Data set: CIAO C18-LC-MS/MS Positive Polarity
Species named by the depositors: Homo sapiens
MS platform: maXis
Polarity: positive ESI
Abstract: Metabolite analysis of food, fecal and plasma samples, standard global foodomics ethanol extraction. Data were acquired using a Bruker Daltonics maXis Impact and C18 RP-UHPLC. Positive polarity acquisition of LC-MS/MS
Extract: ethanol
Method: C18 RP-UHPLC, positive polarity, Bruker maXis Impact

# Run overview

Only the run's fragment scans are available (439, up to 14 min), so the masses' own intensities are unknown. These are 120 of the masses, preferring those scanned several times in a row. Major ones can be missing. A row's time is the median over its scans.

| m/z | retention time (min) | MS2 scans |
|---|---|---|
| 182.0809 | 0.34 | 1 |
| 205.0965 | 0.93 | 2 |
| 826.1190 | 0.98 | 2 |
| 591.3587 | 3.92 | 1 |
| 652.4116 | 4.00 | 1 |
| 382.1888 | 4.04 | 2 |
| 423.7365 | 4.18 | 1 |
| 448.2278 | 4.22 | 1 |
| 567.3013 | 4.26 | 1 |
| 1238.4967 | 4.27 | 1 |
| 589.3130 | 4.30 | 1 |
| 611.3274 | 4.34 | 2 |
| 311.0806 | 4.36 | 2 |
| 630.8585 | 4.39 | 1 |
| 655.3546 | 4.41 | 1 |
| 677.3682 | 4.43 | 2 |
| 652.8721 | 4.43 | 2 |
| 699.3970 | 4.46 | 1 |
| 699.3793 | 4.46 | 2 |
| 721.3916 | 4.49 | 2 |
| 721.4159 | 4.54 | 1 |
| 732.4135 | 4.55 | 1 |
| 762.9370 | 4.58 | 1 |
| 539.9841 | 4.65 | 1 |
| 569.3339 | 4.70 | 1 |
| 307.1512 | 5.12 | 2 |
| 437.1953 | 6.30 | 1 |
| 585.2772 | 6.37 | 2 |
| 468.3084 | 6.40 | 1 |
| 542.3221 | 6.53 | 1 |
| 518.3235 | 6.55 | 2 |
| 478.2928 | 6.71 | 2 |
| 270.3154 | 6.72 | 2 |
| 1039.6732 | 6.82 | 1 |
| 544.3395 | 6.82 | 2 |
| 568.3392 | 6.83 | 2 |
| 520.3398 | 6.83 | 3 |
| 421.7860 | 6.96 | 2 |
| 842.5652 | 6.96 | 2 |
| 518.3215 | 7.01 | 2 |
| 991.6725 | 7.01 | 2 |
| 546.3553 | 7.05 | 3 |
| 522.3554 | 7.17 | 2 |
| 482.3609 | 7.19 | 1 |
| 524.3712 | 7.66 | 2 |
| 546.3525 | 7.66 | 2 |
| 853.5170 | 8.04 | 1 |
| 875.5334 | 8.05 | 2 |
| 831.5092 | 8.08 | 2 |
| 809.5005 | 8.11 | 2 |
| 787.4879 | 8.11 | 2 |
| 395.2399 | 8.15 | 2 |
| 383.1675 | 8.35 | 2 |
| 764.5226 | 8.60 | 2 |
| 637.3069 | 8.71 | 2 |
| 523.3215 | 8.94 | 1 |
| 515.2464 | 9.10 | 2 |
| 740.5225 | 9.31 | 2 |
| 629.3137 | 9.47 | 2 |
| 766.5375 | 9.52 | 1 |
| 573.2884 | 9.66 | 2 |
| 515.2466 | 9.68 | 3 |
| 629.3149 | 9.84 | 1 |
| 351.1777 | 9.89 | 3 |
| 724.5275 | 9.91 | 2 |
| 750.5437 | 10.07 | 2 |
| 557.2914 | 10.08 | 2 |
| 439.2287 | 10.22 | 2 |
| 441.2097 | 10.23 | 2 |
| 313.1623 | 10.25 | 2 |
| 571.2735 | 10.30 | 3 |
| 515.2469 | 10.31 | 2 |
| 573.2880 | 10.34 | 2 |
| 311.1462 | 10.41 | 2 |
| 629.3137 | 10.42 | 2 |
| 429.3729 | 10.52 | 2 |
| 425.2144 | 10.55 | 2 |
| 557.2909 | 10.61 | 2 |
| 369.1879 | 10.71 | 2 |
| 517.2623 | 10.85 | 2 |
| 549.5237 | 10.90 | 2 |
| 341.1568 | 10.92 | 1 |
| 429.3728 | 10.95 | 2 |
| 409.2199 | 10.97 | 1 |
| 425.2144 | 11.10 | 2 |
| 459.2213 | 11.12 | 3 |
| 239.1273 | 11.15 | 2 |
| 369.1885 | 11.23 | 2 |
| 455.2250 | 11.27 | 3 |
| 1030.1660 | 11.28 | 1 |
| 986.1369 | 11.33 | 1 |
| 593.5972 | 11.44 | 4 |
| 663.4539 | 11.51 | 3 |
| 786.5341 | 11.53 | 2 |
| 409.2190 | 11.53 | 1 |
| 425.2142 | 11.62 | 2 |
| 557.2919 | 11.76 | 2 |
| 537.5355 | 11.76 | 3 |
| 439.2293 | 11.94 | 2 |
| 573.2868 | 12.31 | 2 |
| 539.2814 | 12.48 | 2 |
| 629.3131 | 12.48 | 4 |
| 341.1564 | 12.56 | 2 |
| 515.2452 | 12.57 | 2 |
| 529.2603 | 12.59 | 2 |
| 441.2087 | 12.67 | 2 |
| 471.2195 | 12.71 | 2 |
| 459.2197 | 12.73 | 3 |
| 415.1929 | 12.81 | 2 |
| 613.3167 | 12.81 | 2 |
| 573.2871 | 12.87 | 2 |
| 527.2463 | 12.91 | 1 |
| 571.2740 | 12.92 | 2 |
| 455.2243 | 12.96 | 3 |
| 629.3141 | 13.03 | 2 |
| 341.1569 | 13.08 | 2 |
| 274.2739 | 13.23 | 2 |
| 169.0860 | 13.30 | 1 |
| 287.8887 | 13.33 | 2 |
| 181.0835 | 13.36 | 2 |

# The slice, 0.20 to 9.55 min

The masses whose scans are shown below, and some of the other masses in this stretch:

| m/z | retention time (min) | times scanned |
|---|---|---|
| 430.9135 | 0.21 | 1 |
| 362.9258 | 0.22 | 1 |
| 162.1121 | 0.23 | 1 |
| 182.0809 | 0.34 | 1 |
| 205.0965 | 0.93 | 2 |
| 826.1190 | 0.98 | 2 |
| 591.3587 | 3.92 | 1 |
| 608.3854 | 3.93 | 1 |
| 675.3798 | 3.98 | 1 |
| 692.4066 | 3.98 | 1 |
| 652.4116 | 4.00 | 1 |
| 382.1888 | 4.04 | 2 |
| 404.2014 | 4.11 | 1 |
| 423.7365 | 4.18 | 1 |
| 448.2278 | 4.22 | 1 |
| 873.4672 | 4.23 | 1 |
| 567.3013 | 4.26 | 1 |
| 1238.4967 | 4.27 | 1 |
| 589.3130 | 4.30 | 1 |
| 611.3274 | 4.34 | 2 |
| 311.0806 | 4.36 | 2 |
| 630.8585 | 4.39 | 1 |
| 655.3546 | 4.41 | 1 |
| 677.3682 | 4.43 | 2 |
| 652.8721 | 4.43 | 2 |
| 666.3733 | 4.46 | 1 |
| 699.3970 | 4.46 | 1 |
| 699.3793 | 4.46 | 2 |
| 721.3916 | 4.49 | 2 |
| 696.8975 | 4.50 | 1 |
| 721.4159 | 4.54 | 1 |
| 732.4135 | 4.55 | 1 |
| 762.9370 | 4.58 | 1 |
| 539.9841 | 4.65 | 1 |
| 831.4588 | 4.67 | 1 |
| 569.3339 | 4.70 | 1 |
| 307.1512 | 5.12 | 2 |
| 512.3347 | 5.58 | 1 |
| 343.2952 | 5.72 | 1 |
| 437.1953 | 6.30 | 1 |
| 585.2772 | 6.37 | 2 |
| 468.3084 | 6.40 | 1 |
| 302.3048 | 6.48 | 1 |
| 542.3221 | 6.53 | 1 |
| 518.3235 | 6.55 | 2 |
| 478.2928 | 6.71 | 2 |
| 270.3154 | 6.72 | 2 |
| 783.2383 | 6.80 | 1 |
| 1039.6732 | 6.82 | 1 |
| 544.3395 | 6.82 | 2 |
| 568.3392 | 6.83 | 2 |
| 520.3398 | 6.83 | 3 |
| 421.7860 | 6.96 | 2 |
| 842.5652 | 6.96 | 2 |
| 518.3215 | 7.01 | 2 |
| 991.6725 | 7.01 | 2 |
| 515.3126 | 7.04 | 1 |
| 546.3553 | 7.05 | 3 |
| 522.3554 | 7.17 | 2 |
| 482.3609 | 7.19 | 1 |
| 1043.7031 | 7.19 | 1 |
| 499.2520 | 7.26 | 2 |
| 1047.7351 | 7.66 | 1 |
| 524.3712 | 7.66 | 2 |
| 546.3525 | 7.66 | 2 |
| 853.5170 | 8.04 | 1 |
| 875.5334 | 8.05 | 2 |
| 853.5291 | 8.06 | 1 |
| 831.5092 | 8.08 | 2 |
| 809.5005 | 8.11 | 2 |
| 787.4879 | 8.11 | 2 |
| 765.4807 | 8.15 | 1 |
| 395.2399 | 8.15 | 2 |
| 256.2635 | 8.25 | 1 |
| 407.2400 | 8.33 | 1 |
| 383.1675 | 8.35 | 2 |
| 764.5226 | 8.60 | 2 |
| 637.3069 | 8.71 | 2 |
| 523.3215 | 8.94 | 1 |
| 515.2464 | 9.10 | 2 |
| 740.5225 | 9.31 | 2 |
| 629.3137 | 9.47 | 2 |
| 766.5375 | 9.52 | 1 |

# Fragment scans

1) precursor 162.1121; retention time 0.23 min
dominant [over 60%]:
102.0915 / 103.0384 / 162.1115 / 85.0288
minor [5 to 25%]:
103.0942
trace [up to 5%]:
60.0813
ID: Composition C7H16NO3+; not identified further. (p = 1.00).
Assigned peaks: 60.0813 = C3H10N+; 85.0288 = C4H5O2+; 102.0915 = C5H12NO+; 103.0384 = C4H7O3+; 162.1115 = C7H16NO3+ (precursor)

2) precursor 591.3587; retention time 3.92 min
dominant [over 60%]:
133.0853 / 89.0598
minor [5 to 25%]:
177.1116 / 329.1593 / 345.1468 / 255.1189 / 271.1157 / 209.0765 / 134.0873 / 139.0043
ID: Composition C26H55O14+; not identified further. Another ion of the same compound would help confirm this. (p = 0.90).
Assigned peaks: 89.0598 = C4H9O2+; 133.0853 = C6H13O3+; 177.1116 = C8H17O4+

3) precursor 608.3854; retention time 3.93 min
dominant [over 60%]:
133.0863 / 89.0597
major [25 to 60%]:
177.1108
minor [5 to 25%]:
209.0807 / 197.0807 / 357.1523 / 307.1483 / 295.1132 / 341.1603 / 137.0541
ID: HO-PEG13-OH, OCCOCCOCCOCCOCCOCCOCCOCCOCCOCCOCCOCCOCCO; C26H54O14, [M+NH4]+. No standard was run. (p = 0.98). Likely class: Organooxygen compounds.
Structure candidates for C26H54O14 [M+NH4]+, most likely first: HO-PEG13-OH, OCCOCCOCCOCCOCCOCCOCCOCCOCCOCCOCCOCCOCCO (98%); not listed (2%)
Assigned peaks: 89.0597 = C4H9O2+ (*CCOCCO); 133.0863 = C6H13O3+ (*CCOCCOCCO)

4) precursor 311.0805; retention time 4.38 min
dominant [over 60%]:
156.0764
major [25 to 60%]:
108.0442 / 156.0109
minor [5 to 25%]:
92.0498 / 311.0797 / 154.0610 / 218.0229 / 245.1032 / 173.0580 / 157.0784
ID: Composition C12H15N4O4S+; not identified further. (p = 1.00). Likely class: Benzene and substituted derivatives.
Assigned peaks: 92.0498 = C6H6N+; 108.0442 = C6H6NO+; 154.0610 = C6H8N3O2+; 156.0109 = C6H6NO2S+; 156.0764 = C6H10N3O2+; 218.0229 = C6H8N3O4S+; 245.1032 = C12H13N4O2+; 311.0797 = C12H15N4O4S+ (precursor)

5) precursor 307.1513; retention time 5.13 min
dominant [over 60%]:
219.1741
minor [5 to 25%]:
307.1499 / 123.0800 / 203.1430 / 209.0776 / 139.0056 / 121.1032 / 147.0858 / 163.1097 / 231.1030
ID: Composition C15H24NaO5+; not identified further. (p = 0.97).
Assigned peaks: 163.1097 = C9H16NaO+; 203.1430 = C14H19O+; 307.1499 = C15H24NaO5+ (precursor)

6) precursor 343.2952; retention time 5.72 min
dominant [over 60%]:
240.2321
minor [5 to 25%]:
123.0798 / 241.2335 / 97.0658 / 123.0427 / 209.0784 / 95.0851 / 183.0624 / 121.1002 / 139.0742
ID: Composition C19H39N2O3+; not identified further. (p = 1.00). Likely class: Carboxylic acids and derivatives.
Assigned peaks: 95.0851 = C7H11+; 121.1002 = C9H13+; 139.0742 = C8H11O2+; 240.2321 = C15H30NO+

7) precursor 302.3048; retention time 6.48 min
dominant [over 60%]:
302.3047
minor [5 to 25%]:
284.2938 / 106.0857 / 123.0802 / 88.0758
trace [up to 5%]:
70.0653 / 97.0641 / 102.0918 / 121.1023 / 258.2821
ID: Composition C18H40NO2+; not identified further. (p = 1.00). Likely class: Fatty Acyls.
Assigned peaks: 97.0641 = C6H9O+; 284.2938 = C18H38NO+; 302.3047 = C18H40NO2+ (precursor)

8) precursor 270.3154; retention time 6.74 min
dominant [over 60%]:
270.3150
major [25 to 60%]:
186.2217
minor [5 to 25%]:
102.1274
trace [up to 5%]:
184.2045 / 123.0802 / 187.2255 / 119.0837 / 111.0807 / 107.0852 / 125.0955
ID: Composition C18H40N+; not identified further. This scan alone may not settle the call. (p = 0.97).
Assigned peaks: 102.1274 = C6H16N+; 186.2217 = C12H28N+; 270.3150 = C18H40N+ (precursor)

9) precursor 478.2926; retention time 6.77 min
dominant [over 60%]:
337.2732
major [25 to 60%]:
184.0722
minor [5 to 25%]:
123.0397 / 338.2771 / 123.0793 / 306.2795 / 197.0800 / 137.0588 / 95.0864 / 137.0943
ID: Composition C23H45NO7P+; not identified further. (p = 0.98). Likely class: Glycerophospholipids.
Assigned peaks: 95.0864 = C7H11+; 184.0722 = C5H15NO4P+; 306.2795 = C20H36NO+; 337.2732 = C21H37O3+

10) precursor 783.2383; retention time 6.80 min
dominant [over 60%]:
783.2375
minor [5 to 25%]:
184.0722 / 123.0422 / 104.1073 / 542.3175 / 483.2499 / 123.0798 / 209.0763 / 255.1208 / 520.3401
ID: By mass alone: 104.1073 C5H14NO+. Commonly read as 104.1073 (choline), though other structures fit. Formula: undetermined. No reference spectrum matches.

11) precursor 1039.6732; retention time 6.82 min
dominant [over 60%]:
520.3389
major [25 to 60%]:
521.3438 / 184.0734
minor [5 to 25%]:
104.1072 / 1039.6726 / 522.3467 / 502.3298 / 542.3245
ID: Ion formula probably C52H101N2O14P2+. Much of the strong signal is not assigned to this ion.

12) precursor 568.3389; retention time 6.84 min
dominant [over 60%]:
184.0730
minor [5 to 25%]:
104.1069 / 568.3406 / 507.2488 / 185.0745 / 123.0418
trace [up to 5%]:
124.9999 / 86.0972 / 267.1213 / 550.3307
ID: Likely the lipid LPC 22:6 (C30H50NO7P, [M+H]+). (p = 0.79).
Assigned peaks: 86.0972 = C5H12N+; 104.1069 = C5H14NO+; 124.9999 = C2H6O4P+; 184.0730 = C5H15NO4P+; 550.3307 = C30H49NO6P+; 568.3406 = C30H51NO7P+ (precursor)

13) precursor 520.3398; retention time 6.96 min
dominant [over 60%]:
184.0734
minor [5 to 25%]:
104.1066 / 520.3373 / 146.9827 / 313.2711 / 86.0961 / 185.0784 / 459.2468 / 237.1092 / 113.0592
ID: Tentatively the lipid LPC 18:2 (C26H50NO7P, [M+H]+). (p = 0.51).
Assigned peaks: 86.0961 = C5H12N+; 104.1066 = C5H14NO+; 113.0592 = C6H9O2+; 184.0734 = C5H15NO4P+; 520.3373 = C26H51NO7P+ (precursor)

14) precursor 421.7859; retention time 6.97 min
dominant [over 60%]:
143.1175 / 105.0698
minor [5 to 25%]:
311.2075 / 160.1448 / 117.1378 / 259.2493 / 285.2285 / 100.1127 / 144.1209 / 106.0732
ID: By mass alone: 160.1448 C7H18N3O+, 143.1175 C7H15N2O+, 117.1378 C6H17N2+, 105.0698 C8H9+. Formula: undetermined. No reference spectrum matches.

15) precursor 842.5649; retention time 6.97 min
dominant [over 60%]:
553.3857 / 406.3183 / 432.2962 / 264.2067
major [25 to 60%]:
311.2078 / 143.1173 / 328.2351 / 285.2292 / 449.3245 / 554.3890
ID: Formula: undetermined. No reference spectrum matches.

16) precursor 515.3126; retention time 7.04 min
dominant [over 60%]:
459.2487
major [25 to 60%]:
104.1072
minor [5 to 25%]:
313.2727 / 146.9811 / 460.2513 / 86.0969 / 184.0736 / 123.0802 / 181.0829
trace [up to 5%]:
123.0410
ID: Losses from the precursor: C4H8 to 459.2487. By mass alone: 104.1072 C5H14NO+, 86.0969 C5H12N+. Commonly read as 104.1072 (choline), though other structures fit. Formula: undetermined. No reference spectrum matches.

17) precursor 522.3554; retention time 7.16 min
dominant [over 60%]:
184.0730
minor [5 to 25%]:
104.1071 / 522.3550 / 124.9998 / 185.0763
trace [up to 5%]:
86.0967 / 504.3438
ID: lysophosphatidylcholine; LPC 18:1; C26H52NO7P; [M+H]+. The chain is known only by its carbons and double bonds.
Assigned peaks: 86.0967 = C5H12N+; 104.1071 = C5H14NO+; 124.9998 = C2H6O4P+; 184.0730 = C5H15NO4P+; 504.3438 = C26H51NO6P+; 522.3550 = C26H53NO7P+ (precursor)

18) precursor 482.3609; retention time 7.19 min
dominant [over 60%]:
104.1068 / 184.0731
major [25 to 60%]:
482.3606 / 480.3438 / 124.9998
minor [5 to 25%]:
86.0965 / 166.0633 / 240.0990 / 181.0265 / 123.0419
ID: Likely the lipid LPC O-16:0 (C24H52NO6P, [M+H]+). (p = 0.73).
Assigned peaks: 86.0965 = C5H12N+; 104.1068 = C5H14NO+; 124.9998 = C2H6O4P+; 166.0633 = C5H13NO3P+; 181.0265 = C5H10O5P+; 184.0731 = C5H15NO4P+; 240.0990 = C8H19NO5P+; 482.3606 = C24H53NO6P+ (precursor)

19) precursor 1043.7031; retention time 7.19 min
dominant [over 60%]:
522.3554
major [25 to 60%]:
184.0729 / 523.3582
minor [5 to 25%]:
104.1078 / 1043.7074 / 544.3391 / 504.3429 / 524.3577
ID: Elutes with scan 17, and the two masses fit one molecule, C26H52NO7P, as [M+H]+ there and [2M+H]+ here. So this ion is probably C52H105N2O14P2+.

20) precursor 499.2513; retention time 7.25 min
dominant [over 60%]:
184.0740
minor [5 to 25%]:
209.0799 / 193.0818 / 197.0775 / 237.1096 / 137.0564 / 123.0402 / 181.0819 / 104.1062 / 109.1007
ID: By mass alone: 109.1007 C8H13+, 104.1062 C5H14NO+. Formula: undetermined. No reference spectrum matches.

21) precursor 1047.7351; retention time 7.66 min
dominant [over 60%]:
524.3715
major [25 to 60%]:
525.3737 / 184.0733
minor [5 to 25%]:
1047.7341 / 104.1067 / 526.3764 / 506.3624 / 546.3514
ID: Composition C52H109N2O14P2+; not identified further. Much of the strong signal is not assigned to this ion.

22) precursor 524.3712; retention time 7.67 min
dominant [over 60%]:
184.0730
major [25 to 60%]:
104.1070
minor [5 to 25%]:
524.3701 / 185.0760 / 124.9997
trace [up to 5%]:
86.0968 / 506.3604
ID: LPC 18:0, C26H54NO7P, [M+H]+; lysophosphatidylcholine by its class-specific fragments.
Assigned peaks: 86.0968 = C5H12N+; 104.1070 = C5H14NO+; 124.9997 = C2H6O4P+; 184.0730 = C5H15NO4P+; 506.3604 = C26H53NO6P+; 524.3701 = C26H55NO7P+ (precursor)

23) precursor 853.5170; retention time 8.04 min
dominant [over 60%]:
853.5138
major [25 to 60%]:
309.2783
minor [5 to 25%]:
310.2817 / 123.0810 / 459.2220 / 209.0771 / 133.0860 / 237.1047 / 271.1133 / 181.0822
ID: By mass alone: 133.0860 C6H13O3+. Commonly read as 133.0860 (polyethylene glycol unit), though other structures fit. Formula: undetermined. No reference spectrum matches.

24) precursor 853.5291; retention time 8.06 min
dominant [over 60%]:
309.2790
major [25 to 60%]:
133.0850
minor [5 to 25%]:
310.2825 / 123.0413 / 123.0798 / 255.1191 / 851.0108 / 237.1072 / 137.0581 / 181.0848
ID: Formula: undetermined. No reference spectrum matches.

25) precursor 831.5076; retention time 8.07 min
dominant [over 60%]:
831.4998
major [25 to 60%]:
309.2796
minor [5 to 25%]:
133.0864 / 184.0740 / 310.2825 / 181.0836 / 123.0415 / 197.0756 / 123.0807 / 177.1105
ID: By mass alone: 133.0864 C6H13O3+. Commonly read as 133.0864 (polyethylene glycol unit), though other structures fit. Formula: undetermined. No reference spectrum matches.

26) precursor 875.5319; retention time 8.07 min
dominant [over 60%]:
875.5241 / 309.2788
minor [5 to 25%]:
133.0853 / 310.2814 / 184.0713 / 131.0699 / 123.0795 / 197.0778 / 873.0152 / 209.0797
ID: Formula: undetermined. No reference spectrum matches.

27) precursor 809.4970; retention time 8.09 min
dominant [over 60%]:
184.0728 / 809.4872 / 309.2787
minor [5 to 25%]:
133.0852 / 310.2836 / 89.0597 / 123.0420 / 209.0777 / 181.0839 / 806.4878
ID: By mass alone: 89.0597 C4H9O2+. Formula: undetermined. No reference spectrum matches.

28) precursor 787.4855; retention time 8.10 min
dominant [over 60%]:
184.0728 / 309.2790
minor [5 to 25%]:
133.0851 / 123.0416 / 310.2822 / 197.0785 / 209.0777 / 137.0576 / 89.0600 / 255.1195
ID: By mass alone: 89.0600 C4H9O2+. Formula: undetermined. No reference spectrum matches.

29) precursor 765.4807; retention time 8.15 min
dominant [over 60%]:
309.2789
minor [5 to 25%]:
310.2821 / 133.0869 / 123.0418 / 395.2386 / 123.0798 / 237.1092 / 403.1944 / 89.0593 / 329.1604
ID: Ion formula probably C46H66N2NaO6+. Another ion of the same compound would help confirm this. (p = 0.55).
Assigned peaks: 309.2789 = C20H37O2+; 395.2386 = C20H36NaO6+

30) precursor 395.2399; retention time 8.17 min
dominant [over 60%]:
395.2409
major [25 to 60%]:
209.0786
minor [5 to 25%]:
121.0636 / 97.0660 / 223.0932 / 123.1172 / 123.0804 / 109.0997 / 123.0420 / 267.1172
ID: Ion formula probably C20H36NaO6+. This scan alone may not settle the call. (p = 0.72).
Assigned peaks: 123.1172 = C9H15+; 395.2409 = C20H36NaO6+ (precursor)

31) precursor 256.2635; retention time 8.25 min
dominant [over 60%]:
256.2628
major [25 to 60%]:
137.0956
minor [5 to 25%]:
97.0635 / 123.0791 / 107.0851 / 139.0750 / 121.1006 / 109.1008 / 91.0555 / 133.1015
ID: Composition C16H34NO+; not identified further.

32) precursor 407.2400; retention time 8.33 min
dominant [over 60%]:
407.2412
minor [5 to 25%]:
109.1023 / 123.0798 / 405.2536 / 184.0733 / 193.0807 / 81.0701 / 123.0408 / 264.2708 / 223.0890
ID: By mass alone: 81.0701 C6H9+. Formula: undetermined. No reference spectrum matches.

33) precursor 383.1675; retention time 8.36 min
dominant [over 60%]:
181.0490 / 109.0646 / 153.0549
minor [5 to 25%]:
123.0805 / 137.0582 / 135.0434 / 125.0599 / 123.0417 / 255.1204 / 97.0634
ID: By mass alone: 153.0549 C8H9O3+, 125.0599 C7H9O2+, 109.0646 C7H9O+. Formula: undetermined. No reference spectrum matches.

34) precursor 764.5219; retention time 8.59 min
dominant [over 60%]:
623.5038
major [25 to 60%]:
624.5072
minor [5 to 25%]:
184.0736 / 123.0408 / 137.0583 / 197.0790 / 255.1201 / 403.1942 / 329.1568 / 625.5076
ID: Composition C43H75NO8P+; not identified further.

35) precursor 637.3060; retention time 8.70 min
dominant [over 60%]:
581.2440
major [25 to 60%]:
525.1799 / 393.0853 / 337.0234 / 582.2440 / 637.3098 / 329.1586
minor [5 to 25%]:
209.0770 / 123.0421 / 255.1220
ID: Losses from the precursor: C4H8 to 581.2440. Formula: undetermined. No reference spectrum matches.

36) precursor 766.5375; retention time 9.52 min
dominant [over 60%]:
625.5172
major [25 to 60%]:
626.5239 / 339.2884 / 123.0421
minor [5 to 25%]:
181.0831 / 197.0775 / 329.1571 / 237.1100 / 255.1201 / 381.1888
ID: Composition C43H77NO8P+; not identified further.

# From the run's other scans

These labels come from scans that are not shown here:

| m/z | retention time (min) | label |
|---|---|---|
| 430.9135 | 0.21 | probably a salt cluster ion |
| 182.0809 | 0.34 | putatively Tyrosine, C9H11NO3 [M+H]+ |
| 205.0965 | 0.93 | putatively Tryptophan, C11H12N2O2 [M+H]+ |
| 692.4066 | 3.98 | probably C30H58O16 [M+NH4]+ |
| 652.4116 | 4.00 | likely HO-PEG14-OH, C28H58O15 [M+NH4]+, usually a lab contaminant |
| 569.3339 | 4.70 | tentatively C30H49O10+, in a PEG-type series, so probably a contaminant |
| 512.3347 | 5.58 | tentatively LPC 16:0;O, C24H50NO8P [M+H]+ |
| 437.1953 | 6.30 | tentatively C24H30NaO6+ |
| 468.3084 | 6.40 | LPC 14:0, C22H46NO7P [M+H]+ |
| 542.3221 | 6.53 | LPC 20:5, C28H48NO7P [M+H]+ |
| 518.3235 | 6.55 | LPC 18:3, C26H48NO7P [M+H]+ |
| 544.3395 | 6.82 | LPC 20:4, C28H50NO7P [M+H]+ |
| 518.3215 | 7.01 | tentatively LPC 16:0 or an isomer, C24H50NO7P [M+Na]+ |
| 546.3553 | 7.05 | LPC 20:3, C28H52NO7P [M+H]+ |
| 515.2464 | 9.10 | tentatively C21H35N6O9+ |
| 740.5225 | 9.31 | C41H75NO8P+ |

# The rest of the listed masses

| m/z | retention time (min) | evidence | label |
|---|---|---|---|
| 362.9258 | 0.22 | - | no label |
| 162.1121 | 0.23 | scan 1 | C7H16NO3+ |
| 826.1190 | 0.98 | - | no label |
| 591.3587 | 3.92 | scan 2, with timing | probably [M+H]+ of the molecule that gives 608.3854 (HO-PEG13-OH), usually a lab contaminant |
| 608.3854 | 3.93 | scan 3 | HO-PEG13-OH, C26H54O14 [M+NH4]+, usually a lab contaminant |
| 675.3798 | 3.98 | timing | probably [M+H]+ of the molecule that gives 692.4066 (C30H58O16) |
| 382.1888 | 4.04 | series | likely a PEG-type polymer or detergent, one of a series with steps of C2H4O |
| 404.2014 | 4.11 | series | likely a PEG-type polymer or detergent, one of a series with steps of C2H4O |
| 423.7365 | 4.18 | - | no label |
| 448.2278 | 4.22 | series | likely a PEG-type polymer or detergent, one of a series with steps of C2H4O |
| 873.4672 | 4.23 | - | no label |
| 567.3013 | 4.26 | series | likely a PEG-type polymer or detergent, one of a series with steps of C2H4O |
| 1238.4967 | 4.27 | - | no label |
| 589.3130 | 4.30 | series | likely a PEG-type polymer or detergent, one of a series with steps of C2H4O |
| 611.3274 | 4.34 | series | likely a PEG-type polymer or detergent, one of a series with steps of C2H4O |
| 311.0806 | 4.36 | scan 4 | C12H15N4O4S+ |
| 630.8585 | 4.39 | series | likely a PEG-type polymer or detergent, one of a series with steps of C2H4O |
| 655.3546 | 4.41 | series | likely a PEG-type polymer or detergent, one of a series with steps of C2H4O |
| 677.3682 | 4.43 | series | likely a PEG-type polymer or detergent, one of a series with steps of C2H4O |
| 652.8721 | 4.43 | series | likely a PEG-type polymer or detergent, one of a series with steps of C2H4O |
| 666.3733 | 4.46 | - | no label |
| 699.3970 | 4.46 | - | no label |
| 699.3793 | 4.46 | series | likely a PEG-type polymer or detergent, one of a series with steps of C2H4O |
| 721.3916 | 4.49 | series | likely a PEG-type polymer or detergent, one of a series with steps of C2H4O |
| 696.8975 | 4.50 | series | likely a PEG-type polymer or detergent, one of a series with steps of C2H4O |
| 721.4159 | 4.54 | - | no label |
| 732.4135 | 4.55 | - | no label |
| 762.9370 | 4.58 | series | likely a PEG-type polymer or detergent, one of a series with steps of C2H4O |
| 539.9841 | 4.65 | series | likely a PEG-type polymer or detergent, one of a series with steps of C2H4O |
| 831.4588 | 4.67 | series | likely a PEG-type polymer or detergent, one of a series with steps of C2H4O |
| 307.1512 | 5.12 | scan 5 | C15H24NaO5+ |
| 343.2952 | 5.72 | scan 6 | C19H39N2O3+ |
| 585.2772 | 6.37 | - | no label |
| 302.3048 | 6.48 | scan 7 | C18H40NO2+ |
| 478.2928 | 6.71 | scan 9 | C23H45NO7P+ |
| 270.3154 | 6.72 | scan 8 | probably C18H40N+ |
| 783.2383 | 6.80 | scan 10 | no label |
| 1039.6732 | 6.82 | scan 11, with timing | probably [2M+H]+ of the molecule that gives 520.3398 (tentatively LPC 18:2) |
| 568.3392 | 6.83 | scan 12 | likely LPC 22:6, C30H50NO7P [M+H]+ |
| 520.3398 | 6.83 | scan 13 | tentatively LPC 18:2, C26H50NO7P [M+H]+ |
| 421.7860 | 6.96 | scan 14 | no label |
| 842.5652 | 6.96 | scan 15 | no label |
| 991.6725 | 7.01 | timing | probably [2M+H]+ of the molecule that gives 518.3215 (tentatively LPC 16:0 or an isomer) |
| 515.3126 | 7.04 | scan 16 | no label |
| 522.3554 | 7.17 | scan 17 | LPC 18:1, C26H52NO7P [M+H]+ |
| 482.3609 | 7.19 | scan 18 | likely LPC O-16:0, C24H52NO6P [M+H]+ |
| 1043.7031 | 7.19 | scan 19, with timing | probably [2M+H]+ of the molecule that gives 522.3554 (LPC 18:1) |
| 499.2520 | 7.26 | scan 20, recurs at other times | no label (perhaps background, or a peak's tail) |
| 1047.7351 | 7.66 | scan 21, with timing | probably [2M+H]+ of the molecule that gives 524.3712 (LPC 18:0) |
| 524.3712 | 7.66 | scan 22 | LPC 18:0, C26H54NO7P [M+H]+ |
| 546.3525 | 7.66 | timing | probably [M+Na]+ of the molecule that gives 524.3712 (LPC 18:0) |
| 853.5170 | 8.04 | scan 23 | no label |
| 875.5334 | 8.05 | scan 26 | no label |
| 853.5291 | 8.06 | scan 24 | no label |
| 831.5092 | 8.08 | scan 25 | no label |
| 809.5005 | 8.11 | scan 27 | no label |
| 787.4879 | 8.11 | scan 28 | no label |
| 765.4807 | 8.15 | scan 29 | tentatively C46H66N2NaO6+ |
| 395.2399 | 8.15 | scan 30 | tentatively C20H36NaO6+ |
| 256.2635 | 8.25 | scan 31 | probably C16H34NO+ |
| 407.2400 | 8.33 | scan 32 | no label |
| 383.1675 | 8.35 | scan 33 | no label |
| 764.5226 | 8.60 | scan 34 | probably C43H75NO8P+ |
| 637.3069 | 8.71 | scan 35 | no label |
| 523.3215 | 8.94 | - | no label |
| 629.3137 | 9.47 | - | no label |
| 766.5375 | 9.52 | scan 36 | probably C43H77NO8P+ |

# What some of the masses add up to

- At 3.93 min, 2 masses probably come from one molecule, HO-PEG13-OH (C26H54O14), usually a lab contaminant: 608.3854 [M+NH4]+ and 591.3587 [M+H]+.
- At 3.98 min, 2 masses probably come from one molecule, C30H58O16: 692.4066 [M+NH4]+ and 675.3798 [M+H]+.
- At 6.83 min, 2 masses probably come from one molecule, tentatively LPC 18:2 (C26H50NO7P): 520.3398 [M+H]+ and 1039.6732 [2M+H]+.
- At 7.01 min, 2 masses probably come from one molecule, tentatively LPC 16:0 or an isomer (C24H50NO7P): 518.3215 [M+Na]+ and 991.6725 [2M+H]+.
- At 7.17 min, 2 masses probably come from one molecule, LPC 18:1 (C26H52NO7P): 522.3554 [M+H]+ and 1043.7031 [2M+H]+.
- At 7.66 min, 3 masses probably come from one molecule, LPC 18:0 (C26H54NO7P): 524.3712 [M+H]+, 546.3525 [M+Na]+ and 1047.7351 [2M+H]+.